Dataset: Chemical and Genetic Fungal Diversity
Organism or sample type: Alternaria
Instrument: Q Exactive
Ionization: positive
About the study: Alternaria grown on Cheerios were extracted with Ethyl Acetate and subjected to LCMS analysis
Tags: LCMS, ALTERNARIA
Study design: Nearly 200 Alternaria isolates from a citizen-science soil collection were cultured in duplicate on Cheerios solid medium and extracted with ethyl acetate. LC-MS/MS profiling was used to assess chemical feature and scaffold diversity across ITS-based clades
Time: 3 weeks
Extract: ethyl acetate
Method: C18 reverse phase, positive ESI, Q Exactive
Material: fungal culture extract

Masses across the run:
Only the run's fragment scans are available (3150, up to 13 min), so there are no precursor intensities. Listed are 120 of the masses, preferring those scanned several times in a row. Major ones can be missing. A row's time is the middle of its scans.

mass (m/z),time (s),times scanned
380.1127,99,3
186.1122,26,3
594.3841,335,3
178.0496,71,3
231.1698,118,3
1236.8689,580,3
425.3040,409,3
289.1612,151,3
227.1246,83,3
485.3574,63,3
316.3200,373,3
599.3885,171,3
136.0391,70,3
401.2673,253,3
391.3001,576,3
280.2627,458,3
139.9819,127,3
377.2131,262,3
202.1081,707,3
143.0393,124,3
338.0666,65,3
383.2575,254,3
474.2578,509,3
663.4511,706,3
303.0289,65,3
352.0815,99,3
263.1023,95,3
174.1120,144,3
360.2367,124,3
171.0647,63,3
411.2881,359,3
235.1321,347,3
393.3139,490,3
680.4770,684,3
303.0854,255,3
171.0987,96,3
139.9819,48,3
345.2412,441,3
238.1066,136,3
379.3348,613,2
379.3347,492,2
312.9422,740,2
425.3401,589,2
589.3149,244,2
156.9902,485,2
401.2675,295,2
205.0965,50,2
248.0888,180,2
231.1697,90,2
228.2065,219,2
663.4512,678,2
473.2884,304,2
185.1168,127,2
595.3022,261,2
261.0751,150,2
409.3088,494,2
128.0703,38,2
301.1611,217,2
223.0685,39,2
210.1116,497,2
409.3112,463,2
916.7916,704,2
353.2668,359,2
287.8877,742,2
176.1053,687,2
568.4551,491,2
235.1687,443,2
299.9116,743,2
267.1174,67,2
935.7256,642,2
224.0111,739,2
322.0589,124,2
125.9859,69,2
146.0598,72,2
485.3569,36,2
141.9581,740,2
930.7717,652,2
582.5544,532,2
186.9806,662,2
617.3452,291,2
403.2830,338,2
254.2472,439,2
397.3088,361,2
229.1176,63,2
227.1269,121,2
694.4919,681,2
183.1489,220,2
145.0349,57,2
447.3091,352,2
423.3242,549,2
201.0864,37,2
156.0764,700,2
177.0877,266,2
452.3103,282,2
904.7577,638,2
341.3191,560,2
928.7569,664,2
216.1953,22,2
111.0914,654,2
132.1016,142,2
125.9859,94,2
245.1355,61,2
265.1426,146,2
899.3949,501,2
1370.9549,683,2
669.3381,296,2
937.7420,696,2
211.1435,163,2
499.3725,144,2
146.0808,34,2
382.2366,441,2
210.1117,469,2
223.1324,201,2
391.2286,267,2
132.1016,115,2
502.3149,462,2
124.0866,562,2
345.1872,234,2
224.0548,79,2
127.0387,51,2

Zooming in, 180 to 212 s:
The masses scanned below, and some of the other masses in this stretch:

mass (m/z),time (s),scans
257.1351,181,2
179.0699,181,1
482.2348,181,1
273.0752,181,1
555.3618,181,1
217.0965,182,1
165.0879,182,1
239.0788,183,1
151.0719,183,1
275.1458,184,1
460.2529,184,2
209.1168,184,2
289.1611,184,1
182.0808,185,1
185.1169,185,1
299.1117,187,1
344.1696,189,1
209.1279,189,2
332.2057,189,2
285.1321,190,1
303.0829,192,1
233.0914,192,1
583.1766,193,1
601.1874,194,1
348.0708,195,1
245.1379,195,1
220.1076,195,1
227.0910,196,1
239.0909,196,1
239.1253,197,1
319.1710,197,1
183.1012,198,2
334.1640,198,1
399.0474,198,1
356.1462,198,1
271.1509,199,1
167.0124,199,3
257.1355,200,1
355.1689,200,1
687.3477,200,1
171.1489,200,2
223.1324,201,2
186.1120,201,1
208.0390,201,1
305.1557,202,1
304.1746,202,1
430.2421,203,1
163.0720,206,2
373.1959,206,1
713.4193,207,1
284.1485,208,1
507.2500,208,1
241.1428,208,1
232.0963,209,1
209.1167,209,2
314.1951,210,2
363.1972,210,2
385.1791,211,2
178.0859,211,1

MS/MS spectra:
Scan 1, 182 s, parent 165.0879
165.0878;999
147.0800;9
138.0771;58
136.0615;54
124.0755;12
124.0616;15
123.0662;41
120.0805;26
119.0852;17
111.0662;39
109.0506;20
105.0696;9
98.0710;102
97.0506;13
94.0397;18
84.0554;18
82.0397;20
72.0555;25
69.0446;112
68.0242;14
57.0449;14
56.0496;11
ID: Ion formula C6H9N6+; adduct and structure open. Possibly formed in the source. (p = 0.98).
Fragment ions:
- 165.0878 = precursor
- 138.0771 = C5H8N5+ loss of HCN
- 136.0615 = C5H6N5+ loss of CH3N
- 123.0662 = C5H7N4+ loss of CH2N2
- 111.0662 = C4H7N4+ loss of C2H2N2
- 109.0506 = C4H5N4+ loss of C2H4N2
- 98.0710 = C4H8N3+ loss of C2HN3
- 94.0397 = C4H4N3+ loss of C2H5N3
- 84.0554 = C3H6N3+ loss of C3H3N3
- 82.0397 = C3H4N3+ loss of C3H5N3
- 69.0446 = C3H5N2+ loss of C3H4N4
- 57.0449 = C2H5N2+
- 56.0496 = C3H6N+

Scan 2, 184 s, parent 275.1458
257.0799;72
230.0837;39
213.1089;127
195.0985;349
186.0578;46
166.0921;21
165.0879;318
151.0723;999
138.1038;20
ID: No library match. Formula candidates: C11H24NaO6+ 0.26.

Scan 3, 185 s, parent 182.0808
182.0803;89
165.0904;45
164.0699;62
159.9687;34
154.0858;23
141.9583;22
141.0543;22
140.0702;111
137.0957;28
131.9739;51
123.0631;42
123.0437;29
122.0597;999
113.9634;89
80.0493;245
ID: C9H12NO3+; most likely C9H11NO3 as [M+H]+. No structure assigned. (p = 0.99).
Fragment ions:
- 182.0803 = precursor
- 164.0699 = C9H10NO2+ loss of H2O
- 140.0702 = C7H10NO2+ loss of C2H2O
- 122.0597 = C7H8NO+ loss of C2H4O2
- 80.0493 = C5H6N+

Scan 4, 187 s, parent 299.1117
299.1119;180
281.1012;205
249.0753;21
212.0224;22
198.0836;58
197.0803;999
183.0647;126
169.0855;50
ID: Ion formula C14H19O7+; adduct and structure open. (p = 1.00).
Fragment ions:
- 299.1119 = precursor
- 281.1012 = C14H17O6+ loss of H2O
- 197.0803 = C10H13O4+
- 183.0647 = C9H11O4+
- 169.0855 = C9H13O3+

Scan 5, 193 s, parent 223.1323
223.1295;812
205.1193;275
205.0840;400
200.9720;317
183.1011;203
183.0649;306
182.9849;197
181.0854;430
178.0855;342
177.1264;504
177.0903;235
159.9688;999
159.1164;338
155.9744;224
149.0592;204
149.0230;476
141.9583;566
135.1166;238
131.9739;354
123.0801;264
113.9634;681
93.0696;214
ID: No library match. No confident formula. Mass differences fit C3H6 to 181.0854, CH2O2 to 177.1264, C2H6O to 177.0903, CH2O2 + H2O to 159.1164. Small ions: 159.1164 C12H15+, 135.1166 C10H15+, 123.0801 C8H11O+, 93.0696 C7H9+.

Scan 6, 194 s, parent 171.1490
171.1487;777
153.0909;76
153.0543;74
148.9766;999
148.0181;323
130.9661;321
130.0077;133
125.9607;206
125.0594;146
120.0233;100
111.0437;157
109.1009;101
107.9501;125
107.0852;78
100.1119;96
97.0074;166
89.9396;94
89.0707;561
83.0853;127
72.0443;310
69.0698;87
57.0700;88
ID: Ion formula C9H19N2O+; adduct and structure open. This scan alone may not settle the call. Some main peaks are unassigned, so the spectrum may be mixed.

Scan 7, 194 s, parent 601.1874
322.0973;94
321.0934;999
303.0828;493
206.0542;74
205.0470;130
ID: C28H34NaO13+; most likely C28H34O13 as [M+Na]+. No structure assigned. (p = 0.76).
Fragment ions:
- 321.0934 = C14H18NaO7+
- 303.0828 = C14H16NaO6+
- 205.0470 = C9H10NaO4+

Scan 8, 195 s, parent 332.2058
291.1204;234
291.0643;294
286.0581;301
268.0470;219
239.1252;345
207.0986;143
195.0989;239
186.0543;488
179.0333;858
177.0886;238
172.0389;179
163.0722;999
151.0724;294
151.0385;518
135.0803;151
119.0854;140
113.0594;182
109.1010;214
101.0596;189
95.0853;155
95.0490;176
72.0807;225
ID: Tentative composition C16H30NO6+.

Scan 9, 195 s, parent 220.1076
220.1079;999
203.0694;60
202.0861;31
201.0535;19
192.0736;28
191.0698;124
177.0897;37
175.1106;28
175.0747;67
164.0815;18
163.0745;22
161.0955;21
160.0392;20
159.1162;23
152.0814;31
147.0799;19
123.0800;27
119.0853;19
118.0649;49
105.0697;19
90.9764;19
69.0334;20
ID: Tentative composition C11H14N3O2+. This ion alone may not settle the call.

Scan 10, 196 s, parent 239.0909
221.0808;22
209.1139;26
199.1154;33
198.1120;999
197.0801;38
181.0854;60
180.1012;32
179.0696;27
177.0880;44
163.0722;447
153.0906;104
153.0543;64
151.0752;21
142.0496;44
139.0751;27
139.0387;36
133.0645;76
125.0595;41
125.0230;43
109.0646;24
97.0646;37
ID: Ion formula C12H15O5+; adduct and structure open. This scan alone may not settle the call. Some main peaks are unassigned, so the spectrum may be mixed.

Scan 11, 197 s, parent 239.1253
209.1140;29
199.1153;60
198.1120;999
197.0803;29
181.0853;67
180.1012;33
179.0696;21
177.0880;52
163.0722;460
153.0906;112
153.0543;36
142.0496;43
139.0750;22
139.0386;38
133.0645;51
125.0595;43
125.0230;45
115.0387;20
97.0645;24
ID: Tentative composition C11H20NaO4+. This ion alone may not settle the call. Some main peaks are unassigned, so the spectrum may be mixed.

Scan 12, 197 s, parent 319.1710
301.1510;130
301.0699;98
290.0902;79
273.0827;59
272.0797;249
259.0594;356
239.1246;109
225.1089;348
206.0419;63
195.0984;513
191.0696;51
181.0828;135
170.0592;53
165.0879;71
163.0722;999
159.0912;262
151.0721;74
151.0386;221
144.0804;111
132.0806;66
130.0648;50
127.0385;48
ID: Tentatively COCN(CO)c1nc(NCO)nc(N(COC)COC)n1 or a related isomer (C11H22N6O5, [M+H]+). This scan alone may not settle the call. (p = 0.51).
Fragment ions:
- 239.1246 = C9H15N6O2+
- 225.1089 = C8H13N6O2+
- 165.0879 = C6H9N6+
- 163.0722 = C6H7N6+
- 127.0385 = C6H7O3+
Ranked candidates for C11H22N6O5 [M+H]+:
- 0.21 COCN(CO)c1nc(NCO)nc(N(COC)COC)n1
- 0.17 COCNc1nc(N(CO)COC)nc(N(CO)COC)n1
- 0.62 none of these

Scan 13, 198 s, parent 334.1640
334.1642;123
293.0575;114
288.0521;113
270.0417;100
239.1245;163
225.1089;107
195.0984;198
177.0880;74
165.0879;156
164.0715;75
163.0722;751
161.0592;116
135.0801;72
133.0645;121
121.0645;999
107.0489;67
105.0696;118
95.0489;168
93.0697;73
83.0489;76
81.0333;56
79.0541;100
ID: Tentative composition C18H24NO5+. (p = 0.56).
Fragment ions:
- 334.1642 = precursor
- 161.0592 = C10H9O2+
- 135.0801 = C9H11O+
- 133.0645 = C9H9O+
- 121.0645 = C8H9O+
- 107.0489 = C7H7O+
- 105.0696 = C8H9+
- 95.0489 = C6H7O+
- 93.0697 = C7H9+
- 83.0489 = C5H7O+
- 81.0333 = C5H5O+
- 79.0541 = C6H7+

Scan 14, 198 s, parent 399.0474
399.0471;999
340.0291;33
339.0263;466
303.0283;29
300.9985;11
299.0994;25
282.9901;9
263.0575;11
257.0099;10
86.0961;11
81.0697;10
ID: Tentative composition C15H18Cl2N2NaO5+. This ion alone may not settle the call. (p = 0.68).
Fragment ions:
- 399.0471 = precursor
- 339.0263 = C13H14Cl2N2NaO3+ loss of C2H4O2
- 303.0283 = C12H13Cl2N2O3+ loss of C3H5NaO2
- 299.0994 = C14H16N2NaO4+ loss of CH2Cl2O

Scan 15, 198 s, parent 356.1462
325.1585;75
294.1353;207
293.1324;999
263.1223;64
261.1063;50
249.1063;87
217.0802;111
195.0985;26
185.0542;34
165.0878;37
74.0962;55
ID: Ion formula C18H23NNaO5+; adduct and structure open. This ion alone may not settle the call. Some main peaks are unassigned, so the spectrum may be mixed.

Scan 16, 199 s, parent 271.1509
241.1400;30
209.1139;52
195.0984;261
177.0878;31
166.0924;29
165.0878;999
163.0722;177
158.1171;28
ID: Tentative composition C12H24NaO5+. This ion alone may not settle the call. (p = 0.86).
Fragment ions:
- 209.1139 = C10H18NaO3+ loss of C2H6O2
- 195.0984 = C9H16NaO3+ loss of C3H8O2
- 165.0878 = C8H14NaO2+

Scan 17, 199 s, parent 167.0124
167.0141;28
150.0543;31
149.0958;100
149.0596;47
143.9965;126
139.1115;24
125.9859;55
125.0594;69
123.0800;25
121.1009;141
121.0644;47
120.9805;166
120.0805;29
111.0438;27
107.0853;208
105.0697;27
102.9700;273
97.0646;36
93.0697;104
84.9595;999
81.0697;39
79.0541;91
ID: Likely inorganic or metal-containing ion. This scan alone may not settle the call. (p = 0.78)

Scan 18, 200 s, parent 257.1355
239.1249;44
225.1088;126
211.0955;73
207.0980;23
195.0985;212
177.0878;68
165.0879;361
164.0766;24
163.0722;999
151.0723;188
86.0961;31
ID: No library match. Formula candidates: C11H22NaO5+ 0.10. Mass differences fit CH4O to 225.1088.

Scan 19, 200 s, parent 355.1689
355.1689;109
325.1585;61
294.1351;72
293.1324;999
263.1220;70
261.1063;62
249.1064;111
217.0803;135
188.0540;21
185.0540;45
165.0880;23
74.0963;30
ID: Tentative composition C12H24N6NaO5+. (p = 0.67).
Fragment ions:
- 355.1689 = precursor
- 325.1585 = C11H22N6NaO4+ loss of CH2O
- 293.1324 = C10H18N6NaO3+ loss of C2H6O2
- 263.1220 = C9H16N6NaO2+ loss of C3H8O3
- 249.1064 = C8H14N6NaO2+
- 217.0803 = C6H11N5O4+•
Ranked candidates for C12H24N6O5 [M+Na]+:
- 0.20 COCN(COC)c1nc(NCO)nc(N(COC)COC)n1
- 0.15 COCNc1nc(N(CO)COC)nc(N(COC)COC)n1
- 0.65 none of these

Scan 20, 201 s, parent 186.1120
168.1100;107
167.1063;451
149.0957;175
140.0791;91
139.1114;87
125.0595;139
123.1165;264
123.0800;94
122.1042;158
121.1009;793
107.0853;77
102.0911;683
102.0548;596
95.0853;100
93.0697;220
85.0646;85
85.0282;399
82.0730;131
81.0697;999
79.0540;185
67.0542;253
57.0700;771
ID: C9H16NO3+; most likely C9H15NO3 as [M+H]+. No structure assigned. (p = 0.81).
Fragment ions:
- 125.0595 = C7H9O2+ loss of C2H7NO
- 123.0800 = C8H11O+ loss of CH5NO2
- 107.0853 = C8H11+ loss of CH5NO3
- 102.0911 = C5H12NO+ loss of C4H4O2
- 102.0548 = C4H8NO2+ loss of C5H8O
- 95.0853 = C7H11+ loss of C2H5NO3
- 93.0697 = C7H9+ loss of C2H7NO3
- 85.0646 = C5H9O+
- 85.0282 = C4H5O2+
- 81.0697 = C6H9+
- 79.0540 = C6H7+
- 67.0542 = C5H7+
- 57.0700 = C4H9+
Ranked candidates for C9H15NO3 [M+H]+:
- 0.07 CC(=O)CC(=O)NC(=O)CC(C)C (in silico)
- 0.06 2-methyl-N-(3-oxobutanoyl)butanamide, CCC(C)C(=O)NC(=O)CC(C)=O
- 0.04 N-(3-oxobutanoyl)pentanamide, CCCCC(=O)NC(=O)CC(C)=O
- 0.83 none of these

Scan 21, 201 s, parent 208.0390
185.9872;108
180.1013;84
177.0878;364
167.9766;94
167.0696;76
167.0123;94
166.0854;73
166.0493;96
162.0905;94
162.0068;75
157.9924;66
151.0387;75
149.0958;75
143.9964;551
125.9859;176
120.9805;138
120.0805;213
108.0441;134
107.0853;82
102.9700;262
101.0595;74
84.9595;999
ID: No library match. No confident formula.

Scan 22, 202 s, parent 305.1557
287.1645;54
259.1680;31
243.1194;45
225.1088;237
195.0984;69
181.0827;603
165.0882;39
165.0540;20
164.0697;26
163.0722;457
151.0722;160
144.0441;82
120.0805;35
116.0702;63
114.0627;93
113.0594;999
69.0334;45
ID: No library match. No confident formula. Small ions: 113.0594 C6H9O2+.

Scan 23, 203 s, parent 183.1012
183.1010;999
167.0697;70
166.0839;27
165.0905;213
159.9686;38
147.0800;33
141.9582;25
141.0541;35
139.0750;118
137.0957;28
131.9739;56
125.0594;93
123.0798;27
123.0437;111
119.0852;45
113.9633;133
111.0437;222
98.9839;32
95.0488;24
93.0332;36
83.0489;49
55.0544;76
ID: C10H15O3+; most likely C10H14O3 as [M+H]+. No structure assigned. (p = 0.88).
Fragment ions:
- 183.1010 = precursor
- 167.0697 = C9H11O3+ loss of CH4
- 165.0905 = C10H13O2+ loss of H2O
- 147.0800 = C10H11O+ loss of 2 H2O
- 141.0541 = C7H9O3+ loss of C3H6
- 139.0750 = C8H11O2+ loss of C2H4O
- 137.0957 = C9H13O+ loss of CH2O2
- 125.0594 = C7H9O2+ loss of C3H6O
- 123.0798 = C8H11O+ loss of C2H4O2
- 123.0437 = C7H7O2+ loss of C3H8O
- 119.0852 = C9H11+ loss of CH2O2 + H2O
- 111.0437 = C6H7O2+ loss of C4H8O
- 95.0488 = C6H7O+ loss of C4H8O2
- 93.0332 = C6H5O+ loss of C4H10O2
- 83.0489 = C5H7O+
- 55.0544 = C4H7+

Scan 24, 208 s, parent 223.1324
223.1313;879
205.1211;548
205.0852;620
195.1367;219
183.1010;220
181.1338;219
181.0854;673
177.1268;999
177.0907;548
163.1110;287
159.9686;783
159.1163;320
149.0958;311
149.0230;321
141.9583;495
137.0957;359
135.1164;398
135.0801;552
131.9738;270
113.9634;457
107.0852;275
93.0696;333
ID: C13H19O3+; most likely C13H18O3 as [M+H]+. No structure assigned. (p = 0.72).
Fragment ions:
- 223.1313 = precursor
- 205.1211 = C13H17O2+ loss of H2O
- 195.1367 = C12H19O2+ loss of CO
- 183.1010 = C10H15O3+ loss of C3H4
- 181.0854 = C10H13O3+ loss of C3H6
- 177.1268 = C12H17O+ loss of CH2O2
- 177.0907 = C11H13O2+ loss of C2H6O
- 163.1110 = C11H15O+ loss of C2H4O2
- 159.1163 = C12H15+ loss of CH2O2 + H2O
- 149.0958 = C10H13O+ loss of C3H6O2
- 137.0957 = C9H13O+ loss of C4H6O2
- 135.1164 = C10H15+ loss of C3H4O3
- 135.0801 = C9H11O+ loss of C4H8O2
- 107.0852 = C8H11+
- 93.0696 = C7H9+
Ranked candidates for C13H18O3 [M+H]+:
- 0.08 2-Hydroxyibuprofen, CC(C(=O)O)c1ccc(CC(C)(C)O)cc1
- 0.03 CC(C)=CC1(C)C2OC(=O)C1(C)C(=O)C2C
- 0.89 none of these

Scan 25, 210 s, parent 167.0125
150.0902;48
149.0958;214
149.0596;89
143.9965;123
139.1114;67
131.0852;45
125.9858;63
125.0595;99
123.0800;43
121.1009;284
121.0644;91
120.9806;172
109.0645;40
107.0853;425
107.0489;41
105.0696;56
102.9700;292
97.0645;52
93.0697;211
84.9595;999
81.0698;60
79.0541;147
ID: Likely inorganic or metal-containing ion. This scan alone may not settle the call. (p = 0.78)

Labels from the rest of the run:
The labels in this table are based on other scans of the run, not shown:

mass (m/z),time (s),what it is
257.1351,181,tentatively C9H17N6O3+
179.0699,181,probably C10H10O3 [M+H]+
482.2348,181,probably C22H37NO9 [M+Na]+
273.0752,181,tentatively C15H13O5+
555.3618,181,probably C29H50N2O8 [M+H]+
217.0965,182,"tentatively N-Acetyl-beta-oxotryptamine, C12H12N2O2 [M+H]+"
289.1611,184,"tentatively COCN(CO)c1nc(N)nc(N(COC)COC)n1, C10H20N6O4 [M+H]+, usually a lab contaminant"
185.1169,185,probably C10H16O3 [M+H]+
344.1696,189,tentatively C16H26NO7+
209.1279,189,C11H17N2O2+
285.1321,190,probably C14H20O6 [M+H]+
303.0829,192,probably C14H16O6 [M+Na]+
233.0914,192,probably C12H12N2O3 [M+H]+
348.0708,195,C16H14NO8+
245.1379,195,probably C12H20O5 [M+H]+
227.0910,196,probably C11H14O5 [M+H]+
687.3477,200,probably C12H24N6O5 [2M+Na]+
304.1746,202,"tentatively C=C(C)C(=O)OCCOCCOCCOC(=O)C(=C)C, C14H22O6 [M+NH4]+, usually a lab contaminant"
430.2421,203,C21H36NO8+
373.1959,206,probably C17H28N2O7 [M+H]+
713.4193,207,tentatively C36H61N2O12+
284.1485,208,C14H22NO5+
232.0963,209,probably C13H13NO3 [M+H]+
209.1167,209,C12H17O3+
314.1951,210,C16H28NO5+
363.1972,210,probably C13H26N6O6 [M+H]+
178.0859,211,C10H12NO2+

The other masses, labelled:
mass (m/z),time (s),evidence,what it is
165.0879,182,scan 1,C6H9N6+
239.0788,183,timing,probably [M+Na]+ of the molecule that gives 217.0965 (tentatively N-Acetyl-beta-oxotryptamine)
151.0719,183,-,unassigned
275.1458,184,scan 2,unassigned
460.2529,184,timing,probably [M+H]+ of the molecule that gives 482.2348 (C22H37NO9)
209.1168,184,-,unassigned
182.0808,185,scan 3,probably C9H11NO3 [M+H]+
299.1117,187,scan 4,C14H19O7+
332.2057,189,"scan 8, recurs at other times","tentatively C16H30NO6+ (perhaps background, or a peak's tail)"
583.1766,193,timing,probably [2M+Na]+ of the molecule that gives 303.0829 (C14H16O6)
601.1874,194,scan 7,probably C28H34O13 [M+Na]+
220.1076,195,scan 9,tentatively C11H14N3O2+
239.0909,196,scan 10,probably C12H15O5+ (the spectrum may be mixed)
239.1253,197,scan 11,tentatively C11H20NaO4+ (the spectrum may be mixed)
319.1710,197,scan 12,"tentatively COCN(CO)c1nc(NCO)nc(N(COC)COC)n1 or an isomer, C11H22N6O5 [M+H]+, usually a lab contaminant"
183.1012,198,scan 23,probably C10H14O3 [M+H]+
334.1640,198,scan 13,tentatively C18H24NO5+
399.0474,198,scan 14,tentatively C15H18Cl2N2NaO5+
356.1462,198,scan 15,probably C18H23NNaO5+ (the spectrum may be mixed)
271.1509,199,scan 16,tentatively C12H24NaO5+
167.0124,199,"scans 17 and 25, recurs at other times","probably an inorganic or metal-containing ion (perhaps background, or a peak's tail)"
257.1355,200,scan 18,unassigned
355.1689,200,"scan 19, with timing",probably [M+Na]+ of the molecule that gives 687.3477 (C12H24N6O5)
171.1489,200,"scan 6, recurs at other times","probably C9H19N2O+ (the spectrum may be mixed) (perhaps background, or a peak's tail)"
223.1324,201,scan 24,probably C13H18O3 [M+H]+
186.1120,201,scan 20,probably C9H15NO3 [M+H]+
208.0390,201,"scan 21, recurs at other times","unassigned (perhaps background, or a peak's tail)"
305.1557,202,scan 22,unassigned
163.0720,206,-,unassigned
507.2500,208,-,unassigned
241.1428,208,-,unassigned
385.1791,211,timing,probably [M+Na]+ of the molecule that gives 363.1972 (C13H26N6O6)

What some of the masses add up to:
- At 181 s, 2 masses probably come from one molecule, C22H37NO9: 482.2348 [M+Na]+ and 460.2529 [M+H]+.
- At 182 s, 2 masses probably come from one molecule, tentatively N-Acetyl-beta-oxotryptamine (C12H12N2O2): 217.0965 [M+H]+ and 239.0788 [M+Na]+.
- At 192 s, 2 masses probably come from one molecule, C14H16O6: 303.0829 [M+Na]+ and 583.1766 [2M+Na]+.
- At 200 s, 2 masses probably come from one molecule, C12H24N6O5: 687.3477 [2M+Na]+ and 355.1689 [M+Na]+.
- At 210 s, 2 masses probably come from one molecule, C13H26N6O6: 363.1972 [M+H]+ and 385.1791 [M+Na]+.